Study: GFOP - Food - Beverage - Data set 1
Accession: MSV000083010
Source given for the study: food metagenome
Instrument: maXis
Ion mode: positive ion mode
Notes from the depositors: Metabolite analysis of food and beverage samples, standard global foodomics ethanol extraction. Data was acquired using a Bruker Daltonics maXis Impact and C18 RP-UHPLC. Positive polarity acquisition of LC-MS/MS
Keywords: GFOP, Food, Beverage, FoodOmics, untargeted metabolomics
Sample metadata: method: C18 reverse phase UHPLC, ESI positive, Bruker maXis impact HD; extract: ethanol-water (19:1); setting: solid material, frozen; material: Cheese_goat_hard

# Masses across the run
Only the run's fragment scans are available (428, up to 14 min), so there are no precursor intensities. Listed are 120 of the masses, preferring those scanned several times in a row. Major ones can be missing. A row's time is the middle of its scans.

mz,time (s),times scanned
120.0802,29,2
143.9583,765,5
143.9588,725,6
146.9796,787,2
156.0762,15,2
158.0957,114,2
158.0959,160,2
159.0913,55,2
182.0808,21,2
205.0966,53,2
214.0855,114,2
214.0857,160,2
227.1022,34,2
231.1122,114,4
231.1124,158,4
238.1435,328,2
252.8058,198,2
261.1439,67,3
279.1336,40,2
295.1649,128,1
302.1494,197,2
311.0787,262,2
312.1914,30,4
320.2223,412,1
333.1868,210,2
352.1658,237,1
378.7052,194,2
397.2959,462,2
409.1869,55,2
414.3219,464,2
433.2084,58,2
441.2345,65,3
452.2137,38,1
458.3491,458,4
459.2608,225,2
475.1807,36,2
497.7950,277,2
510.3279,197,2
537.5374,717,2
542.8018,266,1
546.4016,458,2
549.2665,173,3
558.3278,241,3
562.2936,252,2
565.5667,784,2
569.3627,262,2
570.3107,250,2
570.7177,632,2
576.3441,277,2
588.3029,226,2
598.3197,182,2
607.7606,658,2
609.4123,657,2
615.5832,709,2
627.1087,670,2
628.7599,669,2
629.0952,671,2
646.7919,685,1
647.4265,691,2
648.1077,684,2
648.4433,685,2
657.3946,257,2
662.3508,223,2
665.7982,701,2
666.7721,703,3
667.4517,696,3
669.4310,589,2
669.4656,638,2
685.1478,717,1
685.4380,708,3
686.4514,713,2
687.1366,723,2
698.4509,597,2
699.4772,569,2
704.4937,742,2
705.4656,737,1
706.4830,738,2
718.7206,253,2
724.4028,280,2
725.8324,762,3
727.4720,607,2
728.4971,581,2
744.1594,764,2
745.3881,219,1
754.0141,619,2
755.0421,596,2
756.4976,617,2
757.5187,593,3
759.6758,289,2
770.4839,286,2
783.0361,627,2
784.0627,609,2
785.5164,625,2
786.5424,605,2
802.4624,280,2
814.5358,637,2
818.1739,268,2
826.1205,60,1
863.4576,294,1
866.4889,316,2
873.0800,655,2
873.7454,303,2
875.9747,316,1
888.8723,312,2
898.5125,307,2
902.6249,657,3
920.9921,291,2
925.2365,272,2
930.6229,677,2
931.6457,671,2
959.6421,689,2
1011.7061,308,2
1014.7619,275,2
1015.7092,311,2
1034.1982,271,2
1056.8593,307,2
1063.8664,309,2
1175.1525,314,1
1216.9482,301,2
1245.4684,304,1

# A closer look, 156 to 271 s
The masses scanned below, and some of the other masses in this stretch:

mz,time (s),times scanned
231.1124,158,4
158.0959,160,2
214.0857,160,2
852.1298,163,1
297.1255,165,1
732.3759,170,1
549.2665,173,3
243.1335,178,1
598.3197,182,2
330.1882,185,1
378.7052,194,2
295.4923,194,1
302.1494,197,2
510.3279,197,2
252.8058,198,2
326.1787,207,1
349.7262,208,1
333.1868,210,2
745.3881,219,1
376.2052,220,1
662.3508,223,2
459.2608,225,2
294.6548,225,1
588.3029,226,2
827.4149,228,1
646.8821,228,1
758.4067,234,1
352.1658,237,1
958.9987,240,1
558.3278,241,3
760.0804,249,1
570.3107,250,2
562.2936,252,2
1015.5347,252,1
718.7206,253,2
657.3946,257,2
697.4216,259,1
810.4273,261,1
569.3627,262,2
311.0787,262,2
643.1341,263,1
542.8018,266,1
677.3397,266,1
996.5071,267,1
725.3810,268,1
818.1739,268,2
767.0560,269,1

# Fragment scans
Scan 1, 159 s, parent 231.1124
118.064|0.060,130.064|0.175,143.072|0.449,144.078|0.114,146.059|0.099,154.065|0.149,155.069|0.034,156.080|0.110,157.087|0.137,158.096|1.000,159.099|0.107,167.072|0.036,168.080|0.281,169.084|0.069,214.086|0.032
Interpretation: Level 2: Tetrahydroharman-3-carboxylic acid | C13H14N2O2 | [M+H]+ | CC1NC(C(=O)O)Cc2c1[nH]c1ccccc21. (Alkaloids and derivatives > Harmala alkaloids).
Peaks: 118.064 C8H8N+ | 130.064 C9H8N+ indolylmethyl (quinolinium) | 143.072 C10H9N+• | 146.059 C9H8NO+ (C4H7NO lost) | 154.065 C11H8N+ (C2H7NO2 lost) | 156.080 C11H10N+ (C2H5NO2 lost) | 157.087 C11H11N+• | 158.096 C11H12N+ (C2H3NO2 lost) | 168.080 C12H10N+ (CH5NO2 lost) | 214.086 C13H12NO2+ (NH3 lost)

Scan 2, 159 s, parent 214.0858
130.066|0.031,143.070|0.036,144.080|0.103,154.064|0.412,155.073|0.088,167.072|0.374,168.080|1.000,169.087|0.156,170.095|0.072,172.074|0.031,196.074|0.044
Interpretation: Elutes with scan 1, and together they fit one molecule, C13H14N2O2, as [M+H]+ there and [M+H-NH3]+ here. That would make the ion C13H12NO2+.
Peaks: 144.080 C10H10N+ (C3H2O2 lost) | 154.064 C11H8N+ (C2H4O2 lost) | 167.072 C12H9N+• | 168.080 C12H10N+ (CH2O2 lost) | 170.095 C12H12N+ (CO2 lost) | 196.074 C13H10NO+ (H2O lost)

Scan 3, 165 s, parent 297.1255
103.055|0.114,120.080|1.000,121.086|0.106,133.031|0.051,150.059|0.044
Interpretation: [M+H]+ of C14H20N2O3S; a weak lead is H-Phe-Met-OH, CSCCC(NC(=O)C(N)Cc1ccccc1)C(=O)O or something close to it. (p = 0.50). Likely class: Carboxylic acids and derivatives.
Peaks: 103.055 C8H7+ | 120.080 C8H10N+ | 133.031 C5H9O2S+ | 150.059 C5H12NO2S+

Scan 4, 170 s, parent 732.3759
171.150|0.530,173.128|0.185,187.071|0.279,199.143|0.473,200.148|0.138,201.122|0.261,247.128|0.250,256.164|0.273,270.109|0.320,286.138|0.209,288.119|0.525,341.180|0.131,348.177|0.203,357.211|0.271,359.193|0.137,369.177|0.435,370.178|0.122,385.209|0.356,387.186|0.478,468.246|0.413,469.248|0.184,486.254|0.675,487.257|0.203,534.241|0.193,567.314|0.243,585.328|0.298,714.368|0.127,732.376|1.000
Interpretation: Likely formula C31H53N7O13 ([M+H]+, ion C31H54N7O13+). (p = 0.79).
Possible structures for C31H53N7O13 [M+H]+ (probability): 17% CC(C)C(N)C(=O)NC(C(=O)NCC(=O)NC(CCC(=O)O)C(=O)NC(C(=O)NC(C(=O)NC(CCC(=O)O)C(=O)O)C(C)C)C(C)O)C(C)C (in silico) | 83% not listed
Peaks: 173.128 C8H17N2O2+ | 187.071 C7H11N2O4+ | 199.143 C10H19N2O2+ | 201.122 C9H17N2O3+ | 256.164 C12H22N3O3+ | 286.138 C12H20N3O5+ | 534.241 C21H36N5O11+ | 714.368 C31H52N7O12+ (H2O lost) | 732.376 precursor

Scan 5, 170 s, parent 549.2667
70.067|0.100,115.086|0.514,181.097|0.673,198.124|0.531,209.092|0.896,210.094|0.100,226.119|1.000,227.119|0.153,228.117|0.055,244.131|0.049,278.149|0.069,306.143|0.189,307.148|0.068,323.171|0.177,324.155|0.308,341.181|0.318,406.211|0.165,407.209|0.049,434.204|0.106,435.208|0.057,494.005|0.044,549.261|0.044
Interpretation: Likely formula C25H36N6O8 ([M+H]+, ion C25H37N6O8+). (p = 1.00). Likely class: Polypeptides.
Possible structures for C25H36N6O8 [M+H]+ (probability): 22% NC(=O)CCC(NC(=O)C1CCCN1C(=O)C1CCCN1C(=O)C1CCC(=O)N1)C(=O)N1CCCC1C(=O)O (in silico) | 78% not listed
Peaks: 115.086 C5H11N2O+ | 181.097 C9H13N2O2+ | 198.124 C9H16N3O2+ | 209.092 C10H13N2O3+ | 226.119 C10H16N3O3+ | 227.119 C14H15N2O+ | 228.117 C6H18N3O6+ | 278.149 C14H20N3O3+ | 306.143 C15H20N3O4+ | 324.155 C15H22N3O5+ | 341.181 C15H25N4O5+ | 406.211 C24H28N3O3+ | 434.204 C20H28N5O6+ | 435.208 C22H31N2O7+ | 549.261 precursor

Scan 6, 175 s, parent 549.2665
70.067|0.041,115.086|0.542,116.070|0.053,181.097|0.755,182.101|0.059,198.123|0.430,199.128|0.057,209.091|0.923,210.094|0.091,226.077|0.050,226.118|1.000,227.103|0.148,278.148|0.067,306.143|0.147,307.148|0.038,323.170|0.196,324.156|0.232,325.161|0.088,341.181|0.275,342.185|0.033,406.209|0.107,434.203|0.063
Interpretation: Likely formula C25H36N6O8 ([M+H]+, ion C25H37N6O8+). (p = 1.00). Likely class: Polypeptides.
Possible structures for C25H36N6O8 [M+H]+ (probability): 22% NC(=O)CCC(NC(=O)C1CCCN1C(=O)C1CCCN1C(=O)C1CCC(=O)N1)C(=O)N1CCCC1C(=O)O (in silico) | 78% not listed
Peaks: 115.086 C5H11N2O+ | 116.070 C5H10NO2+ | 181.097 C9H13N2O2+ | 198.123 C9H16N3O2+ | 209.091 C10H13N2O3+ | 226.118 C10H16N3O3+ | 341.181 C15H25N4O5+ | 434.203 C20H28N5O6+

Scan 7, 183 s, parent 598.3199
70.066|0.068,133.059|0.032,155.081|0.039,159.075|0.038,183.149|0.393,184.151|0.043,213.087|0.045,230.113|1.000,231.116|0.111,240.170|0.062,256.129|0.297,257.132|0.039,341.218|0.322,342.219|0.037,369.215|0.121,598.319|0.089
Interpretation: Likely formula C26H43N7O9 ([M+H]+, ion C26H44N7O9+). (p = 0.97). Likely class: Polypeptides.
Possible structures for C26H43N7O9 [M+H]+ (probability): 15% CCC(C)C(NC(=O)C1CCCN1C(=O)CNC(=O)C(N)C(C)O)C(=O)N1CCCC1C(=O)NC(CC(N)=O)C(=O)O (in silico) | 85% not listed
Peaks: 70.066 C4H8N+ | 183.149 C10H19N2O+ | 240.170 C12H22N3O2+ | 369.215 C22H29N2O3+ | 598.319 precursor

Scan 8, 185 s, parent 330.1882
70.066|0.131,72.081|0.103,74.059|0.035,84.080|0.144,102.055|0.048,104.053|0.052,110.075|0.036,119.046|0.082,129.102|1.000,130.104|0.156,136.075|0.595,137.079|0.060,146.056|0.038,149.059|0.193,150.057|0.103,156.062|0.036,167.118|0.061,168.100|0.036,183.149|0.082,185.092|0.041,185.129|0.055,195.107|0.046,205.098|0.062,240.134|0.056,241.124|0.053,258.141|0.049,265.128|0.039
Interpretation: Fragments with one fitting formula: 84.080 C5H10N+, 72.081 C4H10N+, 70.066 C4H8N+. Formula: undetermined. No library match.

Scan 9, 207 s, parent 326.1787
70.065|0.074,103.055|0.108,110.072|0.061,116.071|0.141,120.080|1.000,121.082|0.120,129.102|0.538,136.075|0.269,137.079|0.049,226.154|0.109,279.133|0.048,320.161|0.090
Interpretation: Fragments with one fitting formula: 116.071 C5H10NO2+, 103.055 C8H7+, 70.065 C4H8N+. Formula: undetermined. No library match.

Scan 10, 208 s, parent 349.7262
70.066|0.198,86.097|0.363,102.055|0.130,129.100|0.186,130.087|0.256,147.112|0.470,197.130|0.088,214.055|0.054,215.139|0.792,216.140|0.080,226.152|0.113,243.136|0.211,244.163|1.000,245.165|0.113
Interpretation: Fragments with one fitting formula: 147.112 C6H15N2O2+, 102.055 C4H8NO2+, 86.097 C5H12N+, 70.066 C4H8N+. Often a marker: 86.097 (leucine or isoleucine immonium), 70.066 (proline immonium); isomers are possible. Formula: undetermined. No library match.

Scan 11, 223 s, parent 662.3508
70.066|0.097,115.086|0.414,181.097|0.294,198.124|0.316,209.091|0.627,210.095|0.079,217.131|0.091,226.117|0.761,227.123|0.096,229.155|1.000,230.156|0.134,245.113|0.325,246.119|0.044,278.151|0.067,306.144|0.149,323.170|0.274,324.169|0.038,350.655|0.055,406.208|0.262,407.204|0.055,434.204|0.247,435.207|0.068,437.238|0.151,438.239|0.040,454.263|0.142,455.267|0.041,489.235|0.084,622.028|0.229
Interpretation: Likely formula C31H47N7O9 ([M+H]+, ion C31H48N7O9+). (p = 0.99). Likely class: Polypeptides.
Peaks: 70.066 C4H8N+ | 115.086 C5H11N2O+ | 181.097 C9H13N2O2+ | 198.124 C9H16N3O2+ | 209.091 C10H13N2O3+ | 226.117 C10H16N3O3+ | 229.155 C11H21N2O3+ | 246.119 C8H16N5O4+ | 434.204 C20H28N5O6+ | 437.238 C21H33N4O6+

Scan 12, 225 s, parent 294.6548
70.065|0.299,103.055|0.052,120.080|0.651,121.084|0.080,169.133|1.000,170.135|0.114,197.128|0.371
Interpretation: Fragments with one fitting formula: 70.065 C4H8N+. Often a marker: 70.065 (proline immonium); isomers are possible. Formula: undetermined. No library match.

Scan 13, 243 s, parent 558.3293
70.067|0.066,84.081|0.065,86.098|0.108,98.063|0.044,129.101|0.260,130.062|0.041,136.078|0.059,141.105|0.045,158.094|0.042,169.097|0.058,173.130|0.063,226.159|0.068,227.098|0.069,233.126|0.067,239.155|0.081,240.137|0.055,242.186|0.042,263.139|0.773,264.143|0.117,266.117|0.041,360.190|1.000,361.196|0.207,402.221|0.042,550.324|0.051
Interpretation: [M+H]+ of C29H43N5O6; a weak lead is CC(C)C(N)C(=O)NC(C(=O)N1CCCC1C(=O)N1CCCC1C(=O)NC(Cc1ccccc1)C(=O)O)C(C)C or something close to it. (p = 0.64). Likely class: Polypeptides.
Peaks: 84.081 C5H10N+ | 129.101 C6H13N2O+ | 169.097 C8H13N2O2+ | 226.159 C16H20N+ | 227.098 C5H15N4O6+ | 239.155 C16H19N2+ | 240.137 C16H18NO+ | 242.186 C12H24N3O2+ | 263.139 C14H19N2O3+ | 266.117 C17H16NO2+ | 360.190 C19H26N3O4+

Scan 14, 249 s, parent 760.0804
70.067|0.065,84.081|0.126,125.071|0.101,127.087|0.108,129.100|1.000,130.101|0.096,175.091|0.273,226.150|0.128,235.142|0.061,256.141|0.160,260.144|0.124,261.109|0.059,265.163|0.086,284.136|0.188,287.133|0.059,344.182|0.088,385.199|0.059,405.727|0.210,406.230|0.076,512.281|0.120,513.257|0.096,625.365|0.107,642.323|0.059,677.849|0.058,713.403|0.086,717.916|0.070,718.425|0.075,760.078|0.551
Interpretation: Fragments with one fitting formula: 127.087 C6H11N2O+, 84.081 C5H10N+. Formula: undetermined. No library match.

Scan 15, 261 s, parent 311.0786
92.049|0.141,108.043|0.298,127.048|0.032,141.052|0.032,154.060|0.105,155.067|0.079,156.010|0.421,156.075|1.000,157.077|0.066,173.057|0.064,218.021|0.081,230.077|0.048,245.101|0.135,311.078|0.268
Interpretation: [M+H]+ of C12H14N4O4S, probably Sulfadimethoxine, COc1cc(NS(=O)(=O)c2ccc(N)cc2)nc(OC)n1. (p = 0.79). Likely class: Benzene and substituted derivatives.
Possible structures for C12H14N4O4S [M+H]+ (probability): 79% Sulfadimethoxine, COc1cc(NS(=O)(=O)c2ccc(N)cc2)nc(OC)n1 | 9% sulphamoprine, COc1cc(OC)nc(NS(=O)(=O)c2ccc(N)cc2)n1 | 5% Sulfadoxine, COc1ncnc(NS(=O)(=O)c2ccc(N)cc2)c1OC | 7% not listed
Peaks: 92.049 C6H6N+ (*c1ccc(N)cc1) | 108.043 C6H6NO+ | 154.060 C6H8N3O2+ (*Nc1cc(OC)nc(OC)n1) | 156.010 C6H6NO2S+ (*S(=O)(=O)c1ccc(N)cc1) | 156.075 C6H10N3O2+ (*Nc1cc(OC)nc(OC)n1) | 218.021 C6H8N3O4S+ (*S(=O)(=O)Nc1cc(OC)nc(OC)n1) | 245.101 C12H13N4O2+ (H2O2S lost) | 311.078 precursor

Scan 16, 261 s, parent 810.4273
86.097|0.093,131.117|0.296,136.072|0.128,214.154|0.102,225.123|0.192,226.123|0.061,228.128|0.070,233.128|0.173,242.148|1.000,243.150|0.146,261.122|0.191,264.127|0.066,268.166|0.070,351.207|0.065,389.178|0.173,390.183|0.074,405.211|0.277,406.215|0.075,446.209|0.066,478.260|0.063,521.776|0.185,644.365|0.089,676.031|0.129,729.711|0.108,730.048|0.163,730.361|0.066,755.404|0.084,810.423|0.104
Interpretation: Fragments with one fitting formula: 86.097 C5H12N+. Formula: undetermined. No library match.

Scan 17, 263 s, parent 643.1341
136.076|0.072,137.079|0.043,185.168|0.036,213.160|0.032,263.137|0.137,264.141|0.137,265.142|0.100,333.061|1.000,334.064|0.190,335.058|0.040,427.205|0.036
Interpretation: Comes out with scan 15, and the two masses fit one molecule, C12H14N4O4S, as [M+H]+ there and [2M+Na]+ here. The ion is then C24H28N8NaO8S2+.
Peaks: 136.076 C8H10NO+

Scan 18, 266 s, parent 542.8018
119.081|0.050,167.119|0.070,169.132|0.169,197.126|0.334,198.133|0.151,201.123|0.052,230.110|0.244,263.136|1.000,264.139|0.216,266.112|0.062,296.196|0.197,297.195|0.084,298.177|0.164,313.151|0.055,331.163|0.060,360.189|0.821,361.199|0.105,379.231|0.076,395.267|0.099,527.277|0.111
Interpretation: Fragments with one fitting formula: 167.119 C9H15N2O+, 119.081 C4H11N2O2+. Formula: undetermined. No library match.

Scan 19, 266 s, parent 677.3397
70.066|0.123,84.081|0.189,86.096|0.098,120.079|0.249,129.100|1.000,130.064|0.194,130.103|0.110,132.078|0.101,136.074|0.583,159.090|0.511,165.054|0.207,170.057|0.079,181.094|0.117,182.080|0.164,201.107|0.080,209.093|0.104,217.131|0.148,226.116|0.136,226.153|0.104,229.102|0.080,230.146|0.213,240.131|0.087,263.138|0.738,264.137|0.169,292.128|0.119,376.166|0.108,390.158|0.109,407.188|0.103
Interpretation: Fragments with one fitting formula: 130.064 C9H8N+, 86.096 C5H12N+, 84.081 C5H10N+, 70.066 C4H8N+. Often a marker: 130.064 (indole methylene), 84.081 (lysine or pipecolate immonium); isomers are possible. Formula: undetermined. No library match.

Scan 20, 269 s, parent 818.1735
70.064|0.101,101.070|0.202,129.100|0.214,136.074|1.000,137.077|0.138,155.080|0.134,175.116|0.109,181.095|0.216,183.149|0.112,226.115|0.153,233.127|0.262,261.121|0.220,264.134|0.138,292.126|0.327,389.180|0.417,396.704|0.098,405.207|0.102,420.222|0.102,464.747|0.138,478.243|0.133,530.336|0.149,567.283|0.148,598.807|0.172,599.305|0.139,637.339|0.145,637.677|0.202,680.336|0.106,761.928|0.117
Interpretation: Fragments with one fitting formula: 101.070 C4H9N2O+, 70.064 C4H8N+. Formula: undetermined. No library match.

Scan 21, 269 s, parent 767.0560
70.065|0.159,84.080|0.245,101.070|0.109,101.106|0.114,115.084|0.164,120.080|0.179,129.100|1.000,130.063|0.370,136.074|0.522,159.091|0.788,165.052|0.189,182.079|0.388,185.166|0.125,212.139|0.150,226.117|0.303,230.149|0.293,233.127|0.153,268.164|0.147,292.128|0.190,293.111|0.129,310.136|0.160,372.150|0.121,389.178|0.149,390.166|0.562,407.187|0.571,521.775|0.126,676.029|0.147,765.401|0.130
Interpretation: Fragments with one fitting formula: 159.091 C10H11N2+, 120.080 C8H10N+, 101.106 C5H13N2+, 101.070 C4H9N2O+, 84.080 C5H10N+, 70.065 C4H8N+. Often a marker: 159.091 (tryptophan immonium), 120.080 (phenylalanine immonium), 84.080 (lysine or pipecolate immonium); isomers are possible. Formula: undetermined. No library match.

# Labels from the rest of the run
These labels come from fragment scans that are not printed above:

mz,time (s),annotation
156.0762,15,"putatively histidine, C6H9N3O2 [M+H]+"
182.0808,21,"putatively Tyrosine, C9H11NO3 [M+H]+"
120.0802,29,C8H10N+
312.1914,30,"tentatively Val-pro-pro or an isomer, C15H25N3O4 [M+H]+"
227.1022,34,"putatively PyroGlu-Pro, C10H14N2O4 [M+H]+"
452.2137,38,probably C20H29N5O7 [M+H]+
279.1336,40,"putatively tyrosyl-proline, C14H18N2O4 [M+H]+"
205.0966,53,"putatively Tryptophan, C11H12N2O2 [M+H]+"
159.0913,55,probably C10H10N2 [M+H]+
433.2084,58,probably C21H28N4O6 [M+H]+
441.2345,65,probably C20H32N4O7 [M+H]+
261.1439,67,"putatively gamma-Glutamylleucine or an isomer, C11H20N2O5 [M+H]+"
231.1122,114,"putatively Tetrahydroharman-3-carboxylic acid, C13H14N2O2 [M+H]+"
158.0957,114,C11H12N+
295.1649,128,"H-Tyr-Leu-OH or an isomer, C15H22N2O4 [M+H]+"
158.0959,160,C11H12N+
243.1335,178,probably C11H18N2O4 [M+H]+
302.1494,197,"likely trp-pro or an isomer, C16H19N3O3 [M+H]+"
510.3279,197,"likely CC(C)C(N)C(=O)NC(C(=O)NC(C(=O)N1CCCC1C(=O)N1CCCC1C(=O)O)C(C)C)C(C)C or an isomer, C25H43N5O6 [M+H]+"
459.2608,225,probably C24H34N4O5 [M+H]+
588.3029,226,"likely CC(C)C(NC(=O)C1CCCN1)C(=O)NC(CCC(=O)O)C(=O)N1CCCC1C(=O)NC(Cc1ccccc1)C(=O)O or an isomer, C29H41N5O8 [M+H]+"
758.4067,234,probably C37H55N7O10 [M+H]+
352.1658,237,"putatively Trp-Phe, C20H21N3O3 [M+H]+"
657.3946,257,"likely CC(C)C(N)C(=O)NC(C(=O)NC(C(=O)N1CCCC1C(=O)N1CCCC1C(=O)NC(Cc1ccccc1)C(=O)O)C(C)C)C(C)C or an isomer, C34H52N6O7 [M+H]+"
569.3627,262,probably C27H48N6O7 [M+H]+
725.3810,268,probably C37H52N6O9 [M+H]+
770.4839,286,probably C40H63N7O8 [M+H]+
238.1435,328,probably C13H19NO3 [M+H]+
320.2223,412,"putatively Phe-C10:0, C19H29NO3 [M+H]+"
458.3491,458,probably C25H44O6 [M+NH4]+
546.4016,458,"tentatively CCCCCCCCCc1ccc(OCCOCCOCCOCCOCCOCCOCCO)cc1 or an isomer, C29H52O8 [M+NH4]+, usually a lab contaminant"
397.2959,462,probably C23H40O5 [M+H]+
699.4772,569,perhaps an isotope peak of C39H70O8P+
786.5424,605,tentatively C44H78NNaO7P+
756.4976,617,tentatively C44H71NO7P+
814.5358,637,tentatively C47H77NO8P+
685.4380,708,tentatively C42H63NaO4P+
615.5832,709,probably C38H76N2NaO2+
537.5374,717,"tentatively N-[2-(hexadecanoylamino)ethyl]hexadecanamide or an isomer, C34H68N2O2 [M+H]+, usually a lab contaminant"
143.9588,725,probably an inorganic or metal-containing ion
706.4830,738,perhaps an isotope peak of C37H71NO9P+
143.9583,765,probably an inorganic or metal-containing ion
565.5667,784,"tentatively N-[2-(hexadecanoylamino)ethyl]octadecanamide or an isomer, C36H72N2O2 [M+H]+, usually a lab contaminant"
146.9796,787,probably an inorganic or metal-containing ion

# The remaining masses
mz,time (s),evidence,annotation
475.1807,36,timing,probably [2M+Na]+ of the molecule that gives 227.1022 (putatively PyroGlu-Pro)
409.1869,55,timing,probably [2M+H]+ of the molecule that gives 205.0966 (putatively Tryptophan)
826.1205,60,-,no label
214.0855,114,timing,probably [M+H-NH3]+ of the molecule that gives 231.1122 (putatively Tetrahydroharman-3-carboxylic acid)
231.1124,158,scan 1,"putatively Tetrahydroharman-3-carboxylic acid, C13H14N2O2 [M+H]+"
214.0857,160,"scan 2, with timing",probably [M+H-NH3]+ of the molecule that gives 231.1124 (putatively Tetrahydroharman-3-carboxylic acid)
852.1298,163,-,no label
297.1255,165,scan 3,"tentatively H-Phe-Met-OH or an isomer, C14H20N2O3S [M+H]+"
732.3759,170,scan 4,probably C31H53N7O13 [M+H]+
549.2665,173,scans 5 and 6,probably C25H36N6O8 [M+H]+
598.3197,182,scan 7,probably C26H43N7O9 [M+H]+
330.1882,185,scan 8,no label
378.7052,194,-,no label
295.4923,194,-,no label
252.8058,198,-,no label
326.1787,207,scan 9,no label
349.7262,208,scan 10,no label
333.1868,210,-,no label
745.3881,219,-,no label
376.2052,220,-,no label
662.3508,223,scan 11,probably C31H47N7O9 [M+H]+
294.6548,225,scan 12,no label
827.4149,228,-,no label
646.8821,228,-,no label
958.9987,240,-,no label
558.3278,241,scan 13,"tentatively CC(C)C(N)C(=O)NC(C(=O)N1CCCC1C(=O)N1CCCC1C(=O)NC(Cc1ccccc1)C(=O)O)C(C)C or an isomer, C29H43N5O6 [M+H]+"
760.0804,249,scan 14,no label
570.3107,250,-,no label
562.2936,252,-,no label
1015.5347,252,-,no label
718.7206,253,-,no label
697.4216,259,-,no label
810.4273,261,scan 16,no label
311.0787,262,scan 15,"likely Sulfadimethoxine, C12H14N4O4S [M+H]+, often an added standard"
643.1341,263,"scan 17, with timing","probably [2M+Na]+ of the molecule that gives 311.0787 (likely Sulfadimethoxine), often an added standard"
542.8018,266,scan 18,no label
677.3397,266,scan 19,no label
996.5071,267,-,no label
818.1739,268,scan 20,no label
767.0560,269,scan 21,no label
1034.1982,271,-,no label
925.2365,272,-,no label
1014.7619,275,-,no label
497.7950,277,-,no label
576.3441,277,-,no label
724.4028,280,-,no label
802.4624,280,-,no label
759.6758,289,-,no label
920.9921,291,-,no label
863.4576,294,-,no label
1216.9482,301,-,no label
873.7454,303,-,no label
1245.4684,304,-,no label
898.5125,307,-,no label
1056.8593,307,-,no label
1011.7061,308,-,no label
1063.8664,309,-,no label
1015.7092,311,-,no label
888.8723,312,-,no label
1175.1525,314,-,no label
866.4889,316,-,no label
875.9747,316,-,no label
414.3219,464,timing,probably [M+NH4]+ of the molecule that gives 397.2959 (C23H40O5)
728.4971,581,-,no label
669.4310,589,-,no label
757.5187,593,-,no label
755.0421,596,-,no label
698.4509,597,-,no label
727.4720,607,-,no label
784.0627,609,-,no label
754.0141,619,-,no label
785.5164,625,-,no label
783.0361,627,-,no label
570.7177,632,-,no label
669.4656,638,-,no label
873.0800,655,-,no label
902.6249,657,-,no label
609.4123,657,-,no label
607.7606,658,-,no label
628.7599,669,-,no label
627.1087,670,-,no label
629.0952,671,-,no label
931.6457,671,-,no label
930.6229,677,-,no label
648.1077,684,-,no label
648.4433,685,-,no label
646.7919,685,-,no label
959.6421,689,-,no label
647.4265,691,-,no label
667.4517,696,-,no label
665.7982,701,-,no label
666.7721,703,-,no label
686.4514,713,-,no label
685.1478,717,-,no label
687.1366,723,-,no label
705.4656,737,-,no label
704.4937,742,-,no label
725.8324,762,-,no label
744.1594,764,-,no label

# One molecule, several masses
- At 34 s, 2 masses probably come from one molecule, putatively PyroGlu-Pro (C10H14N2O4): 227.1022 [M+H]+ and 475.1807 [2M+Na]+.
- At 53 s, 2 masses probably come from one molecule, putatively Tryptophan (C11H12N2O2): 205.0966 [M+H]+ and 409.1869 [2M+H]+.
- At 114 s, 2 masses probably come from one molecule, putatively Tetrahydroharman-3-carboxylic acid (C13H14N2O2): 231.1122 [M+H]+ and 214.0855 [M+H-NH3]+.
- At 158 s, 2 masses probably come from one molecule, putatively Tetrahydroharman-3-carboxylic acid (C13H14N2O2): 231.1124 [M+H]+ and 214.0857 [M+H-NH3]+.
- At 262 s, 2 masses probably come from one molecule, likely Sulfadimethoxine (C12H14N4O4S), often an added standard: 311.0787 [M+H]+ and 643.1341 [2M+Na]+.
- At 462 s, 2 masses probably come from one molecule, C23H40O5: 397.2959 [M+H]+ and 414.3219 [M+NH4]+.